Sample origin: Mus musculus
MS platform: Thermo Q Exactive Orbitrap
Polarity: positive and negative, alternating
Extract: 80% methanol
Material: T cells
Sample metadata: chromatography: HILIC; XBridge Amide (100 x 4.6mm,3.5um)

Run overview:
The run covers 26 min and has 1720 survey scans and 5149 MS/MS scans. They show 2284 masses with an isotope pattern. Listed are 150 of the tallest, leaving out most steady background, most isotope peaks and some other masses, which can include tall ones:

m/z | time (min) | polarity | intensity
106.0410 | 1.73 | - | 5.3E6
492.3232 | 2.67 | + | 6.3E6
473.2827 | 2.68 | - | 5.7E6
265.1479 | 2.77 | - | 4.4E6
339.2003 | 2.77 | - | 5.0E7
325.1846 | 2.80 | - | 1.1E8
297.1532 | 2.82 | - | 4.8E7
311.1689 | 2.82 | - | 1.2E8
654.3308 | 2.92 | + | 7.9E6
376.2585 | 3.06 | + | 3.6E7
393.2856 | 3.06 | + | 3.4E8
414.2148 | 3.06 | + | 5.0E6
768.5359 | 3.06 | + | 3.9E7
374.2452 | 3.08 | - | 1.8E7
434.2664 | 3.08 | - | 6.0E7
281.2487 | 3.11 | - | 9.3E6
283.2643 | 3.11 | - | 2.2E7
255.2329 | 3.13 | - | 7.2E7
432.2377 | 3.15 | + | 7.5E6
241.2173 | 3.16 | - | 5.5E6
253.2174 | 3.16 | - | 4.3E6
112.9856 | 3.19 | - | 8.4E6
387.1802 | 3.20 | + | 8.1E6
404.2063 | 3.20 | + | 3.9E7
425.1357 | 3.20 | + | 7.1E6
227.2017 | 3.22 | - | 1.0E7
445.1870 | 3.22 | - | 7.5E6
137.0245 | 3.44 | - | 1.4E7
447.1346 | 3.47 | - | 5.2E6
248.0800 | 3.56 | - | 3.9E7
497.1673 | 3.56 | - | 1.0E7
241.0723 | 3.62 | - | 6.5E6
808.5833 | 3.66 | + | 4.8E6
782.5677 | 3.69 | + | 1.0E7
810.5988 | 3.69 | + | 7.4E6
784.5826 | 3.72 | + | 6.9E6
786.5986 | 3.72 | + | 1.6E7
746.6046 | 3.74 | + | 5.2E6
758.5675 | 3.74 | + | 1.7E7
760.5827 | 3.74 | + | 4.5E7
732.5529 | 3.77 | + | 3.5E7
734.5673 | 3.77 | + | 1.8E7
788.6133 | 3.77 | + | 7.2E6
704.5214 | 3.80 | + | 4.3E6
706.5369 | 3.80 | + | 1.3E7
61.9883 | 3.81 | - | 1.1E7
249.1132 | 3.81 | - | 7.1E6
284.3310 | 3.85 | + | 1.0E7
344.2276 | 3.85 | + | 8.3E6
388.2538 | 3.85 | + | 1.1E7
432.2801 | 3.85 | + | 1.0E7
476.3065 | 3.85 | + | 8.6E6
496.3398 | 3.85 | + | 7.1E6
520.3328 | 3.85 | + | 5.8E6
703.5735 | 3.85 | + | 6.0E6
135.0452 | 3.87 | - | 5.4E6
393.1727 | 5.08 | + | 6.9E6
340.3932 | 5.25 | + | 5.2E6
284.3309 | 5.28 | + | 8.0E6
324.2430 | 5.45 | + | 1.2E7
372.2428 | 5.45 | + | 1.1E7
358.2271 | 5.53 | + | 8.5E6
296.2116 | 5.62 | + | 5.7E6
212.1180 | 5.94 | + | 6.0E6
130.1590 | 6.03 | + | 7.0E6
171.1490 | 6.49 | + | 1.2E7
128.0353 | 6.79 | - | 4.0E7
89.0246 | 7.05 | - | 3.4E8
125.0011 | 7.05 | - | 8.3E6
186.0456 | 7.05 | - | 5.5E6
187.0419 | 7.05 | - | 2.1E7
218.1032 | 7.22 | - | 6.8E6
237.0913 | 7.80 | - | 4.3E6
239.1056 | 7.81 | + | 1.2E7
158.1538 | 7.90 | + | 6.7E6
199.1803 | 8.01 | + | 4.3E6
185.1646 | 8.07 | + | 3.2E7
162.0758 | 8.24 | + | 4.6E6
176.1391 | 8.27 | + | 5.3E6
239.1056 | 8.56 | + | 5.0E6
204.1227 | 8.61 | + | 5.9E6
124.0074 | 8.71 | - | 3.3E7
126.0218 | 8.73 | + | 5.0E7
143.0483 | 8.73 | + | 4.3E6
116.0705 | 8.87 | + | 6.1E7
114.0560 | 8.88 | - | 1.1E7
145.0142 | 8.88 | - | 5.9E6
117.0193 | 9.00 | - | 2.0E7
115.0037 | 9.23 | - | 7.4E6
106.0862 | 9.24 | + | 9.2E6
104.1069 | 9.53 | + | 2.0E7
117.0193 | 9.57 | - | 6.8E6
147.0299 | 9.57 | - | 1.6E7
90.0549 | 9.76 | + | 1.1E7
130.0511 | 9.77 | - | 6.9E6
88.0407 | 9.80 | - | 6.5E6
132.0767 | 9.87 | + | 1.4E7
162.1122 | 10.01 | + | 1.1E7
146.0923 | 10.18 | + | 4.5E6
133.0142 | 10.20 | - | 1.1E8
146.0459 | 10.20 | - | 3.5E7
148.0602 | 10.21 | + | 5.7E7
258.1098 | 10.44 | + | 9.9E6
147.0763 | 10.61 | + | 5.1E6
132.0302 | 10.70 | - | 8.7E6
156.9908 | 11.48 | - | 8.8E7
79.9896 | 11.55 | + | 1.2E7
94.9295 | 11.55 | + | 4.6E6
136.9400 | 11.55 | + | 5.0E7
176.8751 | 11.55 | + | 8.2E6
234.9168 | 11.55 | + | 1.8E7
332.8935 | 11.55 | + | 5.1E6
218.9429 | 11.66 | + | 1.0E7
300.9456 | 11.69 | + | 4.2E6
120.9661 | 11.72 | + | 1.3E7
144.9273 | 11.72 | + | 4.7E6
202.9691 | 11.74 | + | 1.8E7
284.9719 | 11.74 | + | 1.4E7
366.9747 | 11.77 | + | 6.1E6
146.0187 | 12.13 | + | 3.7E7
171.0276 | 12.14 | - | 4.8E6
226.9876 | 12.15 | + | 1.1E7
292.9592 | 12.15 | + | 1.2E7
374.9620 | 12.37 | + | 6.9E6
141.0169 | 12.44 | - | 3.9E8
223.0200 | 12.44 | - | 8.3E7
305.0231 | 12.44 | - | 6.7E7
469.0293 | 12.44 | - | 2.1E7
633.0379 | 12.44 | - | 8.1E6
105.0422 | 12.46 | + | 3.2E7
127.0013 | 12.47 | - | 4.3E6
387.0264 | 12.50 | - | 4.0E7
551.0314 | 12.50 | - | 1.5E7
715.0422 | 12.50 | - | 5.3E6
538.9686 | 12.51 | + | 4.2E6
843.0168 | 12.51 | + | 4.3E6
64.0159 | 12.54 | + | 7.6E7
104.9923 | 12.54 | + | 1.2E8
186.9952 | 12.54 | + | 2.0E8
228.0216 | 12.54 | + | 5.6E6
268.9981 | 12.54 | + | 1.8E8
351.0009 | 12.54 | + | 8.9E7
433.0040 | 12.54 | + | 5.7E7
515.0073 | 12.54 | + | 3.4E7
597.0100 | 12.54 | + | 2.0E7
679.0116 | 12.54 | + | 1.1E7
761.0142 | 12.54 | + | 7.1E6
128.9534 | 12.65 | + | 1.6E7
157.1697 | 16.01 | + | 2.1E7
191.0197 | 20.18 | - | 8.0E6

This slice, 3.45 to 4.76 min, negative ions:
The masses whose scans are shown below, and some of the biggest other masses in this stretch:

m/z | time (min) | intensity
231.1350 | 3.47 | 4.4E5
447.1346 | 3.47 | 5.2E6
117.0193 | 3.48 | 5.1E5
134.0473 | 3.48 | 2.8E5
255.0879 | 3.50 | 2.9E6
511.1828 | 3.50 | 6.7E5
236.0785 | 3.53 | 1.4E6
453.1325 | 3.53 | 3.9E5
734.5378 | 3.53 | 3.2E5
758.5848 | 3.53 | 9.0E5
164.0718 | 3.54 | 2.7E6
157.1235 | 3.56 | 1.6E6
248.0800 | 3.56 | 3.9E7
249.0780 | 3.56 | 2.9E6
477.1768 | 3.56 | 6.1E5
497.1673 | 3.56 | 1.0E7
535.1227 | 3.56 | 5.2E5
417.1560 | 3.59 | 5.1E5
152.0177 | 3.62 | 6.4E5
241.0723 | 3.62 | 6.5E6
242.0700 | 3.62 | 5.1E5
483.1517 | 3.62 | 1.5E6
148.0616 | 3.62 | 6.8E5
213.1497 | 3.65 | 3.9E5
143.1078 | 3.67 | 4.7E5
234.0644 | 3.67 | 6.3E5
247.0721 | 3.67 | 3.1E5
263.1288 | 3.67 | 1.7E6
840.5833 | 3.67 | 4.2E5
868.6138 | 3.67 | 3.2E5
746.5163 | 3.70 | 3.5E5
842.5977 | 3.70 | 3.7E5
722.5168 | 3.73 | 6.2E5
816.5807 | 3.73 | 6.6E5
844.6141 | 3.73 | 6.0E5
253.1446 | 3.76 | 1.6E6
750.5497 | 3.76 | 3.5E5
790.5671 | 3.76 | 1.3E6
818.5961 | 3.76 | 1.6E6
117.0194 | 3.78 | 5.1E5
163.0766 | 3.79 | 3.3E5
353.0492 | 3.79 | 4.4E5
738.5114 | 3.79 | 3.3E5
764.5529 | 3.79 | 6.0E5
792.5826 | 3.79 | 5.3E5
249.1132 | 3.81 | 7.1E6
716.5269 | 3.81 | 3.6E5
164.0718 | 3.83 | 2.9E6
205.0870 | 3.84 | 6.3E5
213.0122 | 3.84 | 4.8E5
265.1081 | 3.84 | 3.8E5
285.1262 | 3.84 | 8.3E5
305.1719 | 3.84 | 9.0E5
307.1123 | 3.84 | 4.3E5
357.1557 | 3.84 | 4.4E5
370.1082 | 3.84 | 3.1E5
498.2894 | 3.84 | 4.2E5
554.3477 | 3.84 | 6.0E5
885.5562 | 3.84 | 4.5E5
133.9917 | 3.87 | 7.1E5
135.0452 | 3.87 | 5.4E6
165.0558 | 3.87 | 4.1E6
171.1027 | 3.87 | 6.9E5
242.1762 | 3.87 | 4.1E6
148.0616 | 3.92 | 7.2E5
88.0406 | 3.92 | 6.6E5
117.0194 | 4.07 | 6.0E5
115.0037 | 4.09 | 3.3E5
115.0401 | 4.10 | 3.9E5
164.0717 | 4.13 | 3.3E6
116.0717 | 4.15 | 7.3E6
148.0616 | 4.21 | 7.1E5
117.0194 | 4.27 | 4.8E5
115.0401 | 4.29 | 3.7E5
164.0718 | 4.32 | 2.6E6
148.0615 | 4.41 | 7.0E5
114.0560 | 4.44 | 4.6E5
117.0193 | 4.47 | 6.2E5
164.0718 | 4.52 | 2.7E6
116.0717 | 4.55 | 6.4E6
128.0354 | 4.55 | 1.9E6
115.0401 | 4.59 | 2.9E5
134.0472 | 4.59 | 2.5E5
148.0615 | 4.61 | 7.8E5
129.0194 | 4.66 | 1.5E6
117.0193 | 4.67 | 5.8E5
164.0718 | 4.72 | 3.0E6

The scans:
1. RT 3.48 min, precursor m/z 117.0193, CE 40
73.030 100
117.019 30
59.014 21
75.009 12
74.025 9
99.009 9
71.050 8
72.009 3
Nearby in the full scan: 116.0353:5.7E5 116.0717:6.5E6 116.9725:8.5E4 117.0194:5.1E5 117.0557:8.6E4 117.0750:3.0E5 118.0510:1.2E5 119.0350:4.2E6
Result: Composition C4H5O4-; not identified further. Estimated probability 1.00.
Peak formulas, by exact mass: m/z 117.019 precursor; m/z 99.009 C4H3O3-; m/z 75.009 C2H3O3-; m/z 73.030 C3H5O2-; m/z 59.014 C2H3O2-

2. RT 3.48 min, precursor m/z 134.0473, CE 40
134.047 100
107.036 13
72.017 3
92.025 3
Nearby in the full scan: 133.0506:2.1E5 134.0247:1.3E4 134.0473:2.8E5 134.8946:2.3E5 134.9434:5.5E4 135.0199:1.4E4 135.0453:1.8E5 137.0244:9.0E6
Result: Composition C5H4N5-; not identified further. Estimated probability 1.00.
Peak formulas, by exact mass: m/z 134.047 precursor; m/z 107.036 C4H3N4-; m/z 92.025 C4H2N3-

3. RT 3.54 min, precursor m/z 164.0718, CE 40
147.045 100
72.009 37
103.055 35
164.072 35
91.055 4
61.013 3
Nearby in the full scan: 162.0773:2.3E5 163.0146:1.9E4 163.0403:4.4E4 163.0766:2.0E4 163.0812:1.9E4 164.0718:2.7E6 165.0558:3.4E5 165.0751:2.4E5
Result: [M-H]- of C9H11NO2: Phenylalanine, NC(Cc1ccccc1)C(=O)O, or an isomer much like it. Estimated probability 0.95. Likely class: Carboxylic acids and derivatives.
Chance of each structure for C9H11NO2 [M-H]-: Phenylalanine, NC(Cc1ccccc1)C(=O)O: 0.48; not listed: 0.52
Peak formulas, by exact mass: m/z 164.072 precursor; m/z 147.045 C9H7O2-; m/z 103.055 C8H7-; m/z 91.055 C7H7-; m/z 72.009 C2H2NO2-

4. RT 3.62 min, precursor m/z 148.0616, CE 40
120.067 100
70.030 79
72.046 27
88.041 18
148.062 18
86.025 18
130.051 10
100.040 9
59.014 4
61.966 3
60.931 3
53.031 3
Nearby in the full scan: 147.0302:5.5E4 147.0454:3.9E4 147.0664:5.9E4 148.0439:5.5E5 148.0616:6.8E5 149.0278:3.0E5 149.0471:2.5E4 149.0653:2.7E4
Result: Composition C5H10NO4-; not identified further. Estimated probability 1.00.
Peak formulas, by exact mass: m/z 148.062 precursor; m/z 130.051 C5H8NO3-; m/z 120.067 C4H10NO3-; m/z 100.040 C4H6NO2-; m/z 88.041 C3H6NO2-; m/z 86.025 C3H4NO2-; m/z 72.046 C3H6NO-; m/z 70.030 C3H4NO-; m/z 59.014 C2H3O2-

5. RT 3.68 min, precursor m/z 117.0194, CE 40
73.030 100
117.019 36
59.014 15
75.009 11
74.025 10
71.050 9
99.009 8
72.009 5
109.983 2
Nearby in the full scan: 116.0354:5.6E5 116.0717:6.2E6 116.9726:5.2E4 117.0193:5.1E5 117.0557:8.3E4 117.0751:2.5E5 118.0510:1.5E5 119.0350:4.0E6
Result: Composition C4H5O4-; not identified further. Estimated probability 1.00.
Peak formulas, by exact mass: m/z 117.019 precursor; m/z 99.009 C4H3O3-; m/z 75.009 C2H3O3-; m/z 73.030 C3H5O2-; m/z 59.014 C2H3O2-

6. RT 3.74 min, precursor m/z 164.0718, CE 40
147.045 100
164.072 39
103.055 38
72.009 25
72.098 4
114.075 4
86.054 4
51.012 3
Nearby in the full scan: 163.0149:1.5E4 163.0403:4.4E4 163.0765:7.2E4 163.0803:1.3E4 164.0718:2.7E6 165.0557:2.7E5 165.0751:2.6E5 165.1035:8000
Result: [M-H]- of C9H11NO2: Phenylalanine, NC(Cc1ccccc1)C(=O)O, or an isomer much like it. Estimated probability 0.93.
Chance of each structure for C9H11NO2 [M-H]-: Phenylalanine, NC(Cc1ccccc1)C(=O)O: 0.47; not listed: 0.53
Peak formulas, by exact mass: m/z 164.072 precursor; m/z 147.045 C9H7O2-; m/z 103.055 C8H7-; m/z 72.009 C2H2NO2-

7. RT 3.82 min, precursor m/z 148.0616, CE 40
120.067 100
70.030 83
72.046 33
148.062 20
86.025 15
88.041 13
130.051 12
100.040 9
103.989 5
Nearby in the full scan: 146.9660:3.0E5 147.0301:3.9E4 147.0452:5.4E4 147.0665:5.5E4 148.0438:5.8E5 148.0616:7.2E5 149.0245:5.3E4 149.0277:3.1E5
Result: Composition C5H10NO4-; not identified further. Estimated probability 1.00.
Peak formulas, by exact mass: m/z 148.062 precursor; m/z 130.051 C5H8NO3-; m/z 120.067 C4H10NO3-; m/z 100.040 C4H6NO2-; m/z 88.041 C3H6NO2-; m/z 86.025 C3H4NO2-; m/z 72.046 C3H6NO-; m/z 70.030 C3H4NO-

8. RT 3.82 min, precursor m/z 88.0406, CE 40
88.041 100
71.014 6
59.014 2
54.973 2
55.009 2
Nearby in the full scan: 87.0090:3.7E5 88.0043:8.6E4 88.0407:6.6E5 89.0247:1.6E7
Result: Ion C3H6NO2-, likely [M-H]- of C3H7NO2; structure open. Estimated probability 0.90.
Chance of each structure for C3H7NO2 [M-H]-: beta-Alanine, NCCC(=O)O: 0.48; Alanine, CC(N)C(=O)O: 0.03; not listed: 0.49
Peak formulas, by exact mass: m/z 88.041 precursor; m/z 71.014 C3H3O2-; m/z 59.014 C2H3O2-

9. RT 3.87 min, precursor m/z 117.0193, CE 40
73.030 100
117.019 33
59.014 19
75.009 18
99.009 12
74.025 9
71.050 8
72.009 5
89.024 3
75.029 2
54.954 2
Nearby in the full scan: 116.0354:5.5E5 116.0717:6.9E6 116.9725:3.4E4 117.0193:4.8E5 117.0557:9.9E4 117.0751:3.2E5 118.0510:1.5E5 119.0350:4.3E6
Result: Ion C4H5O4-, likely [M-H]- of C4H6O4; structure open. Estimated probability 1.00.
Chance of each structure for C4H6O4 [M-H]-: Succinic acid, O=C(O)CCC(=O)O: 0.36; not listed: 0.64
Peak formulas, by exact mass: m/z 117.019 precursor; m/z 99.009 C4H3O3-; m/z 75.009 C2H3O3-; m/z 73.030 C3H5O2-; m/z 59.014 C2H3O2-

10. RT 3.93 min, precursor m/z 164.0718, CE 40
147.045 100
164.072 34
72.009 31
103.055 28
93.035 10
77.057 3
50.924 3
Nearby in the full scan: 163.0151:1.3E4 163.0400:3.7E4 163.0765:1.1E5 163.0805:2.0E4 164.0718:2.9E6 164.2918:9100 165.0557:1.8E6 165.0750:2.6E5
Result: [M-H]- of C9H11NO2: Phenylalanine, NC(Cc1ccccc1)C(=O)O, or an isomer much like it. Estimated probability 0.94.
Chance of each structure for C9H11NO2 [M-H]-: Phenylalanine, NC(Cc1ccccc1)C(=O)O: 0.48; not listed: 0.52
Peak formulas, by exact mass: m/z 164.072 precursor; m/z 147.045 C9H7O2-; m/z 103.055 C8H7-; m/z 93.035 C6H5O-; m/z 72.009 C2H2NO2-

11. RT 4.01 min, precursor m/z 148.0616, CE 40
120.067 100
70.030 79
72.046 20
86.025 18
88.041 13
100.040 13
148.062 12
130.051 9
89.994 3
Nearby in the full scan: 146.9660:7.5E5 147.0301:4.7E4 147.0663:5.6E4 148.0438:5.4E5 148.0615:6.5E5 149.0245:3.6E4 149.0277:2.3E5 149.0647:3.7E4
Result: Composition C5H10NO4-; not identified further. Estimated probability 1.00.
Peak formulas, by exact mass: m/z 148.062 precursor; m/z 130.051 C5H8NO3-; m/z 120.067 C4H10NO3-; m/z 100.040 C4H6NO2-; m/z 88.041 C3H6NO2-; m/z 86.025 C3H4NO2-; m/z 72.046 C3H6NO-; m/z 70.030 C3H4NO-

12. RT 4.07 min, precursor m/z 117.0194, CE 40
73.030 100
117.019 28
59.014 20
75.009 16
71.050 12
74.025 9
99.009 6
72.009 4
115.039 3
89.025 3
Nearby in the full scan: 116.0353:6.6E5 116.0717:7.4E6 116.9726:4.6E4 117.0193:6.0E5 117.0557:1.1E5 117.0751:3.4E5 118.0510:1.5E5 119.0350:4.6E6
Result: Composition C4H5O4-; not identified further. Estimated probability 1.00.
Peak formulas, by exact mass: m/z 117.019 precursor; m/z 99.009 C4H3O3-; m/z 75.009 C2H3O3-; m/z 73.030 C3H5O2-; m/z 59.014 C2H3O2-

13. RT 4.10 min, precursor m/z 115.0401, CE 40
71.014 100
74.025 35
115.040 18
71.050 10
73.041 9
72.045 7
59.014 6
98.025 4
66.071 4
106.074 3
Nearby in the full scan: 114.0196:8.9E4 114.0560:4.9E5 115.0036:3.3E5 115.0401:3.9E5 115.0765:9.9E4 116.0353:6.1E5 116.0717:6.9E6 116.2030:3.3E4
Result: Composition C5H7O3-; not identified further. Estimated probability 1.00.
Peak formulas, by exact mass: m/z 115.040 precursor; m/z 71.050 C4H7O-; m/z 71.014 C3H3O2-; m/z 59.014 C2H3O2-

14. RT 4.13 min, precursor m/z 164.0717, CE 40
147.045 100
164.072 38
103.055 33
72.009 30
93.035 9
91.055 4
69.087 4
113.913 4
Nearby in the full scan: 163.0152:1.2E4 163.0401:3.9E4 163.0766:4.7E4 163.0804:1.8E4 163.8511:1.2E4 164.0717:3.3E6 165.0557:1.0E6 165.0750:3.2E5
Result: [M-H]- of C9H11NO2: Phenylalanine, NC(Cc1ccccc1)C(=O)O, or an isomer much like it. Estimated probability 0.94.
Chance of each structure for C9H11NO2 [M-H]-: Phenylalanine, NC(Cc1ccccc1)C(=O)O: 0.48; not listed: 0.52
Peak formulas, by exact mass: m/z 164.072 precursor; m/z 147.045 C9H7O2-; m/z 103.055 C8H7-; m/z 93.035 C6H5O-; m/z 91.055 C7H7-; m/z 72.009 C2H2NO2-

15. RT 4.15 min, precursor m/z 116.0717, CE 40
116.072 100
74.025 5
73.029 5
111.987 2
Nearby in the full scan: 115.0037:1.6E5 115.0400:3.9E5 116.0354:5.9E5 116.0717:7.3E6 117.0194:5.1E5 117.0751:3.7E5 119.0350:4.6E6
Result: Composition C5H10NO2-; not identified further. Estimated probability 0.98.
Peak formulas, by exact mass: m/z 116.072 precursor; m/z 74.025 C2H4NO2-; m/z 73.029 C3H5O2-

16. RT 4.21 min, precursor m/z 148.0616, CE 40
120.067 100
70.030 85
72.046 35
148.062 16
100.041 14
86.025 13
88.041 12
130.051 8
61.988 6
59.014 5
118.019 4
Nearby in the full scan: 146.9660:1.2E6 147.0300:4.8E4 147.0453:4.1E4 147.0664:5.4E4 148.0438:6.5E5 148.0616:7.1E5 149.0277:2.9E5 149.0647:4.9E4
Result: Composition C5H10NO4-; not identified further. Estimated probability 1.00.
Peak formulas, by exact mass: m/z 148.062 precursor; m/z 130.051 C5H8NO3-; m/z 120.067 C4H10NO3-; m/z 100.041 C4H6NO2-; m/z 88.041 C3H6NO2-; m/z 86.025 C3H4NO2-; m/z 72.046 C3H6NO-; m/z 70.030 C3H4NO-; m/z 59.014 C2H3O2-

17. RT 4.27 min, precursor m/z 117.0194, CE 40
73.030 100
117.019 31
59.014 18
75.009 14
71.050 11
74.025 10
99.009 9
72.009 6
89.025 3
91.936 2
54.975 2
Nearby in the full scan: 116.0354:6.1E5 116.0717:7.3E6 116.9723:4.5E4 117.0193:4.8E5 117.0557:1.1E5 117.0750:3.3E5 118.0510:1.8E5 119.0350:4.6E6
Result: Composition C4H5O4-; not identified further. Estimated probability 1.00.
Peak formulas, by exact mass: m/z 117.019 precursor; m/z 99.009 C4H3O3-; m/z 75.009 C2H3O3-; m/z 73.030 C3H5O2-; m/z 59.014 C2H3O2-

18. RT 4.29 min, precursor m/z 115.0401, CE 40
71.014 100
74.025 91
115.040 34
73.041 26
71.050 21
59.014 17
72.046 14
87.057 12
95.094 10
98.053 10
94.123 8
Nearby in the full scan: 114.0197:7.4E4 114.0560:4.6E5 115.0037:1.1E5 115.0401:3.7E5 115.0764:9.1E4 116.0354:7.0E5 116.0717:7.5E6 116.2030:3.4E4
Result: Composition C5H7O3-; not identified further.

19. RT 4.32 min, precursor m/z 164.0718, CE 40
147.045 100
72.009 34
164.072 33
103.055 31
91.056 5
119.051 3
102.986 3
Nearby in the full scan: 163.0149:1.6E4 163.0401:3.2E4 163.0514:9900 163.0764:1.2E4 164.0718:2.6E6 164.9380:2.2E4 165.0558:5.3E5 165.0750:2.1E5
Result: [M-H]- of C9H11NO2: Phenylalanine, NC(Cc1ccccc1)C(=O)O, or an isomer much like it. Estimated probability 0.95. Likely class: Carboxylic acids and derivatives.
Chance of each structure for C9H11NO2 [M-H]-: Phenylalanine, NC(Cc1ccccc1)C(=O)O: 0.48; not listed: 0.52
Peak formulas, by exact mass: m/z 164.072 precursor; m/z 147.045 C9H7O2-; m/z 103.055 C8H7-; m/z 91.056 C7H7-; m/z 72.009 C2H2NO2-

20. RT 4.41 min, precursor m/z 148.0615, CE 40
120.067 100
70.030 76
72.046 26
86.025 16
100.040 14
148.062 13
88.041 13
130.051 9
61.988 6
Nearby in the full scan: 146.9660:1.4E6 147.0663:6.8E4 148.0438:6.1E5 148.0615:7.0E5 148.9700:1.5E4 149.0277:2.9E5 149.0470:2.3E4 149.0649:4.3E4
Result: Composition C5H10NO4-; not identified further. Estimated probability 1.00.
Peak formulas, by exact mass: m/z 148.062 precursor; m/z 130.051 C5H8NO3-; m/z 120.067 C4H10NO3-; m/z 100.040 C4H6NO2-; m/z 88.041 C3H6NO2-; m/z 86.025 C3H4NO2-; m/z 72.046 C3H6NO-; m/z 70.030 C3H4NO-

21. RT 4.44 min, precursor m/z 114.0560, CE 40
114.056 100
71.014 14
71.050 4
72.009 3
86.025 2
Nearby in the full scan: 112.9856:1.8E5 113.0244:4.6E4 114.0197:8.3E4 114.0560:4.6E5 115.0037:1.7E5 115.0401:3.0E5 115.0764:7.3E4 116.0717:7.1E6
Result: Ion C5H8NO2-, likely [M-H]- of C5H9NO2; structure open. Estimated probability 0.93.
Chance of each structure for C5H9NO2 [M-H]-: 3-aminocyclobutane-1-carboxylic acid, NC1CC(C(=O)O)C1: 0.07; 4-methylazetidine-2-carboxylic acid, CC1CC(C(=O)O)N1: 0.05; 1-methylazetidine-2-carboxylic acid, CN1CCC1C(=O)O: 0.04; 2-aminocyclobutane-1-carboxylic acid, NC1CCC1C(=O)O: 0.04; not listed: 0.80
Peak formulas, by exact mass: m/z 114.056 precursor; m/z 86.025 C3H4NO2-; m/z 72.009 C2H2NO2-; m/z 71.050 C4H7O-; m/z 71.014 C3H3O2-

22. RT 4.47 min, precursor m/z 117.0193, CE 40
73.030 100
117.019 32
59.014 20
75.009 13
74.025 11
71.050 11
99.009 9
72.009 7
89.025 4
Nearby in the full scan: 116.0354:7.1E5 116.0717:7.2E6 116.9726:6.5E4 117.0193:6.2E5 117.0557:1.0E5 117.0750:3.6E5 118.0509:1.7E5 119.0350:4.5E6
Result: Composition C4H5O4-; not identified further. Estimated probability 1.00.
Peak formulas, by exact mass: m/z 117.019 precursor; m/z 99.009 C4H3O3-; m/z 75.009 C2H3O3-; m/z 73.030 C3H5O2-; m/z 59.014 C2H3O2-

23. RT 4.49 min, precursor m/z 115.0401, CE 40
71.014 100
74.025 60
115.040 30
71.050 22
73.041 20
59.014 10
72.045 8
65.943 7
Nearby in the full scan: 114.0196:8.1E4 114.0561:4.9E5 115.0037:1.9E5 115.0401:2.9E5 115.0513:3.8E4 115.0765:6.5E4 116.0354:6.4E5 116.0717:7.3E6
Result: Composition C5H7O3-; not identified further. Estimated probability 1.00.
Peak formulas, by exact mass: m/z 115.040 precursor; m/z 71.050 C4H7O-; m/z 71.014 C3H3O2-; m/z 59.014 C2H3O2-

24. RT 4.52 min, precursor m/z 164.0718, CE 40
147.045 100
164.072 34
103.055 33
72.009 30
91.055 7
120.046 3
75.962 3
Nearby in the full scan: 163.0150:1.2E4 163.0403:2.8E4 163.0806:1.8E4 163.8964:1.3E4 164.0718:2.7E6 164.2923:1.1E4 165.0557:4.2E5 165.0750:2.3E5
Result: [M-H]- of C9H11NO2: Phenylalanine, NC(Cc1ccccc1)C(=O)O, or an isomer much like it. Estimated probability 0.95. Likely class: Carboxylic acids and derivatives.
Chance of each structure for C9H11NO2 [M-H]-: Phenylalanine, NC(Cc1ccccc1)C(=O)O: 0.48; not listed: 0.52
Peak formulas, by exact mass: m/z 164.072 precursor; m/z 147.045 C9H7O2-; m/z 103.055 C8H7-; m/z 91.055 C7H7-; m/z 72.009 C2H2NO2-

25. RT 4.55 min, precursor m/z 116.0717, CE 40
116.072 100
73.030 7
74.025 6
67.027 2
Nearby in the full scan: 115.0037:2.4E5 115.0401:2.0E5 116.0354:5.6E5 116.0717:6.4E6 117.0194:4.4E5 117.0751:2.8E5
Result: Composition C5H10NO2-; not identified further. Estimated probability 0.98.
Peak formulas, by exact mass: m/z 116.072 precursor; m/z 74.025 C2H4NO2-; m/z 73.030 C3H5O2-

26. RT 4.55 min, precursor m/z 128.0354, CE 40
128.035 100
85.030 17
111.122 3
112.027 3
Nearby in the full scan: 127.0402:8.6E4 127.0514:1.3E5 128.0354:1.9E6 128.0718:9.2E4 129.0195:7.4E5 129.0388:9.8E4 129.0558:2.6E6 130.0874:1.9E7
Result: Composition C5H6NO3-; not identified further. Estimated probability 0.96.
Peak formulas, by exact mass: m/z 128.035 precursor; m/z 85.030 C4H5O2-

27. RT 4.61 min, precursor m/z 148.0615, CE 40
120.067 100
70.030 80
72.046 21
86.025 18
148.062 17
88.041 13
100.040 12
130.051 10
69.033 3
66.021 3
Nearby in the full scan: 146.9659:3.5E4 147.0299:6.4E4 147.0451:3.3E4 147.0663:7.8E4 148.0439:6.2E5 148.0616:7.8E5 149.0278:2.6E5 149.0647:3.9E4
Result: Composition C5H10NO4-; not identified further. Estimated probability 1.00.
Peak formulas, by exact mass: m/z 148.062 precursor; m/z 130.051 C5H8NO3-; m/z 120.067 C4H10NO3-; m/z 100.040 C4H6NO2-; m/z 88.041 C3H6NO2-; m/z 86.025 C3H4NO2-; m/z 72.046 C3H6NO-; m/z 70.030 C3H4NO-

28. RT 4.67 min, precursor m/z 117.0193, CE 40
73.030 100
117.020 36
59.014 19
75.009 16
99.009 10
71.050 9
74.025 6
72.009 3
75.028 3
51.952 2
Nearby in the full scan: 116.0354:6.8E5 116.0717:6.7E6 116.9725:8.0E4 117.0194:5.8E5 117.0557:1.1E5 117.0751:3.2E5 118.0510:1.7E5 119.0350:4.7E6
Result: Composition C4H5O4-; not identified further. Estimated probability 1.00.
Peak formulas, by exact mass: m/z 117.020 precursor; m/z 99.009 C4H3O3-; m/z 75.009 C2H3O3-; m/z 73.030 C3H5O2-; m/z 59.014 C2H3O2-

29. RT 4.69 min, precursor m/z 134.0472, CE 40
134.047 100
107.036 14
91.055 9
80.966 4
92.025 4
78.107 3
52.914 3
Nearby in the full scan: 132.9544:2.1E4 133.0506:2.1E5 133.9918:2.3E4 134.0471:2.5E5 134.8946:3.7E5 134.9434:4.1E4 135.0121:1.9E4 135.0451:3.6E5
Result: Composition C5H4N5-; not identified further. Estimated probability 0.98.
Peak formulas, by exact mass: m/z 134.047 precursor; m/z 107.036 C4H3N4-; m/z 92.025 C4H2N3-

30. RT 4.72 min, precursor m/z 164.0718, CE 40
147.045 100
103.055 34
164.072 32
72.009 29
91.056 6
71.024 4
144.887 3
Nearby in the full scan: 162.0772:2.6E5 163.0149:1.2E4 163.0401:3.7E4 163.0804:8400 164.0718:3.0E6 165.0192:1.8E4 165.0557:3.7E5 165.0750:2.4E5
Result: [M-H]- of C9H11NO2: Phenylalanine, NC(Cc1ccccc1)C(=O)O, or an isomer much like it. Estimated probability 0.95.
Chance of each structure for C9H11NO2 [M-H]-: Phenylalanine, NC(Cc1ccccc1)C(=O)O: 0.48; not listed: 0.52
Peak formulas, by exact mass: m/z 164.072 precursor; m/z 147.045 C9H7O2-; m/z 103.055 C8H7-; m/z 91.056 C7H7-; m/z 72.009 C2H2NO2-

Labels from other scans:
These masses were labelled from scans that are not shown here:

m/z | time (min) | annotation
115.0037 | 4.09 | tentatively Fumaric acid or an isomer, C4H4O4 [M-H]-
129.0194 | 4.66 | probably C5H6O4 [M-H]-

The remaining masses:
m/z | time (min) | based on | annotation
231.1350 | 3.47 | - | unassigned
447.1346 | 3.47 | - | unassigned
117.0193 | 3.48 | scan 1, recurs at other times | C4H5O4- (perhaps background, or a peak's tail)
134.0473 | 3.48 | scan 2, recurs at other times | C5H4N5- (perhaps background, or a peak's tail)
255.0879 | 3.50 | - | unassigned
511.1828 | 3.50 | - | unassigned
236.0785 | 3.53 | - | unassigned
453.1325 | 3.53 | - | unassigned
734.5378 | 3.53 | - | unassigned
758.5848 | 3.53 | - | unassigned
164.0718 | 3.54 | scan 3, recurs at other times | Phenylalanine or an isomer, C9H11NO2 [M-H]- (perhaps background, or a peak's tail)
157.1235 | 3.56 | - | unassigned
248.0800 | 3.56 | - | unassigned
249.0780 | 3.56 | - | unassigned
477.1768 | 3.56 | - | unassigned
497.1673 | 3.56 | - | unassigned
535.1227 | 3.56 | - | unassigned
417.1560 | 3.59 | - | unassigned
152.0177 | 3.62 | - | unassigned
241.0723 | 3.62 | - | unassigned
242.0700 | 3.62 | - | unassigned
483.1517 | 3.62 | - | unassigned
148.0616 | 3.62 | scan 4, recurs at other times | C5H10NO4- (perhaps background, or a peak's tail)
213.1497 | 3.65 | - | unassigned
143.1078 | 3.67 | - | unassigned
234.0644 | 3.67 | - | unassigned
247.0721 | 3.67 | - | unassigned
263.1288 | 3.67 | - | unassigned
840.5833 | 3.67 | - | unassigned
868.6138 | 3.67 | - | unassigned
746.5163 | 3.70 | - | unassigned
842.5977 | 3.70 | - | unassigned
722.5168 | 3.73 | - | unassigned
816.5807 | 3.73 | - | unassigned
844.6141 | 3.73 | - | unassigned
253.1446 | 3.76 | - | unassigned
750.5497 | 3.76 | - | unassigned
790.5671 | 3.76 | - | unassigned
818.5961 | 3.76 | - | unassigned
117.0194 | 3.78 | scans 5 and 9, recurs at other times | probably C4H6O4 [M-H]- (perhaps background, or a peak's tail)
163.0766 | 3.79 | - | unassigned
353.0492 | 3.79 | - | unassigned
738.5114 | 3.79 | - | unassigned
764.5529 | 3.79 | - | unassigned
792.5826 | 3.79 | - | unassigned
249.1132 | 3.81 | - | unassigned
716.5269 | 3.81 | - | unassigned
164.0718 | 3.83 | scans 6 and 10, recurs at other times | Phenylalanine or an isomer, C9H11NO2 [M-H]- (perhaps background, or a peak's tail)
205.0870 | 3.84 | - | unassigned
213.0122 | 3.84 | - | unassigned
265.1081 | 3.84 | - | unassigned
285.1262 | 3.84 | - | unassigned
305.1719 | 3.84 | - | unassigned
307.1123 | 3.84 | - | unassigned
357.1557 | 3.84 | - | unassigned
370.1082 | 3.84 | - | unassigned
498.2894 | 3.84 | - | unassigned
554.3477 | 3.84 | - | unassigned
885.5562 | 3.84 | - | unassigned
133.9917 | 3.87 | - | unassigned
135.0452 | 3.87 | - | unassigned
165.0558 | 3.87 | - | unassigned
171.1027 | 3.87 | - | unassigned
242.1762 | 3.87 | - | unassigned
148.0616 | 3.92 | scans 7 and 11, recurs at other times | C5H10NO4- (perhaps background, or a peak's tail)
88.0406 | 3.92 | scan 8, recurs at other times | probably C3H7NO2 [M-H]- (perhaps background, or a peak's tail)
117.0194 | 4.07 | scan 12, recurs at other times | C4H5O4- (perhaps background, or a peak's tail)
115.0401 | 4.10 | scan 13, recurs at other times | C5H7O3- (perhaps background, or a peak's tail)
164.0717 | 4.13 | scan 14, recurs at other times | Phenylalanine or an isomer, C9H11NO2 [M-H]- (perhaps background, or a peak's tail)
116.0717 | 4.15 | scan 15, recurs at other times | C5H10NO2- (perhaps background, or a peak's tail)
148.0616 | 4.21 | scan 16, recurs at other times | C5H10NO4- (perhaps background, or a peak's tail)
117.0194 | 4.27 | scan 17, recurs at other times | C4H5O4- (perhaps background, or a peak's tail)
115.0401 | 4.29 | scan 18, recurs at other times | probably C5H7O3- (perhaps background, or a peak's tail)
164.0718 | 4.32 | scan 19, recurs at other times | Phenylalanine or an isomer, C9H11NO2 [M-H]- (perhaps background, or a peak's tail)
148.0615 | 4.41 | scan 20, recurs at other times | C5H10NO4- (perhaps background, or a peak's tail)
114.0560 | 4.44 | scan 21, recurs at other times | probably C5H9NO2 [M-H]- (perhaps background, or a peak's tail)
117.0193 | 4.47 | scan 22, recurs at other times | C4H5O4- (perhaps background, or a peak's tail)
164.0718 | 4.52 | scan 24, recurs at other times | Phenylalanine or an isomer, C9H11NO2 [M-H]- (perhaps background, or a peak's tail)
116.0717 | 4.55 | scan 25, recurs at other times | C5H10NO2- (perhaps background, or a peak's tail)
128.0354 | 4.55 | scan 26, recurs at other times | C5H6NO3- (perhaps background, or a peak's tail)
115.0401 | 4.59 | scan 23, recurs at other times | C5H7O3- (perhaps background, or a peak's tail)
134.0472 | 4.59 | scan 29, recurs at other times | C5H4N5- (perhaps background, or a peak's tail)
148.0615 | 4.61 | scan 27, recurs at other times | C5H10NO4- (perhaps background, or a peak's tail)
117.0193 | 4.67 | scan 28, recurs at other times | C4H5O4- (perhaps background, or a peak's tail)
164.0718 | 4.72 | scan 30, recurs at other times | Phenylalanine or an isomer, C9H11NO2 [M-H]- (perhaps background, or a peak's tail)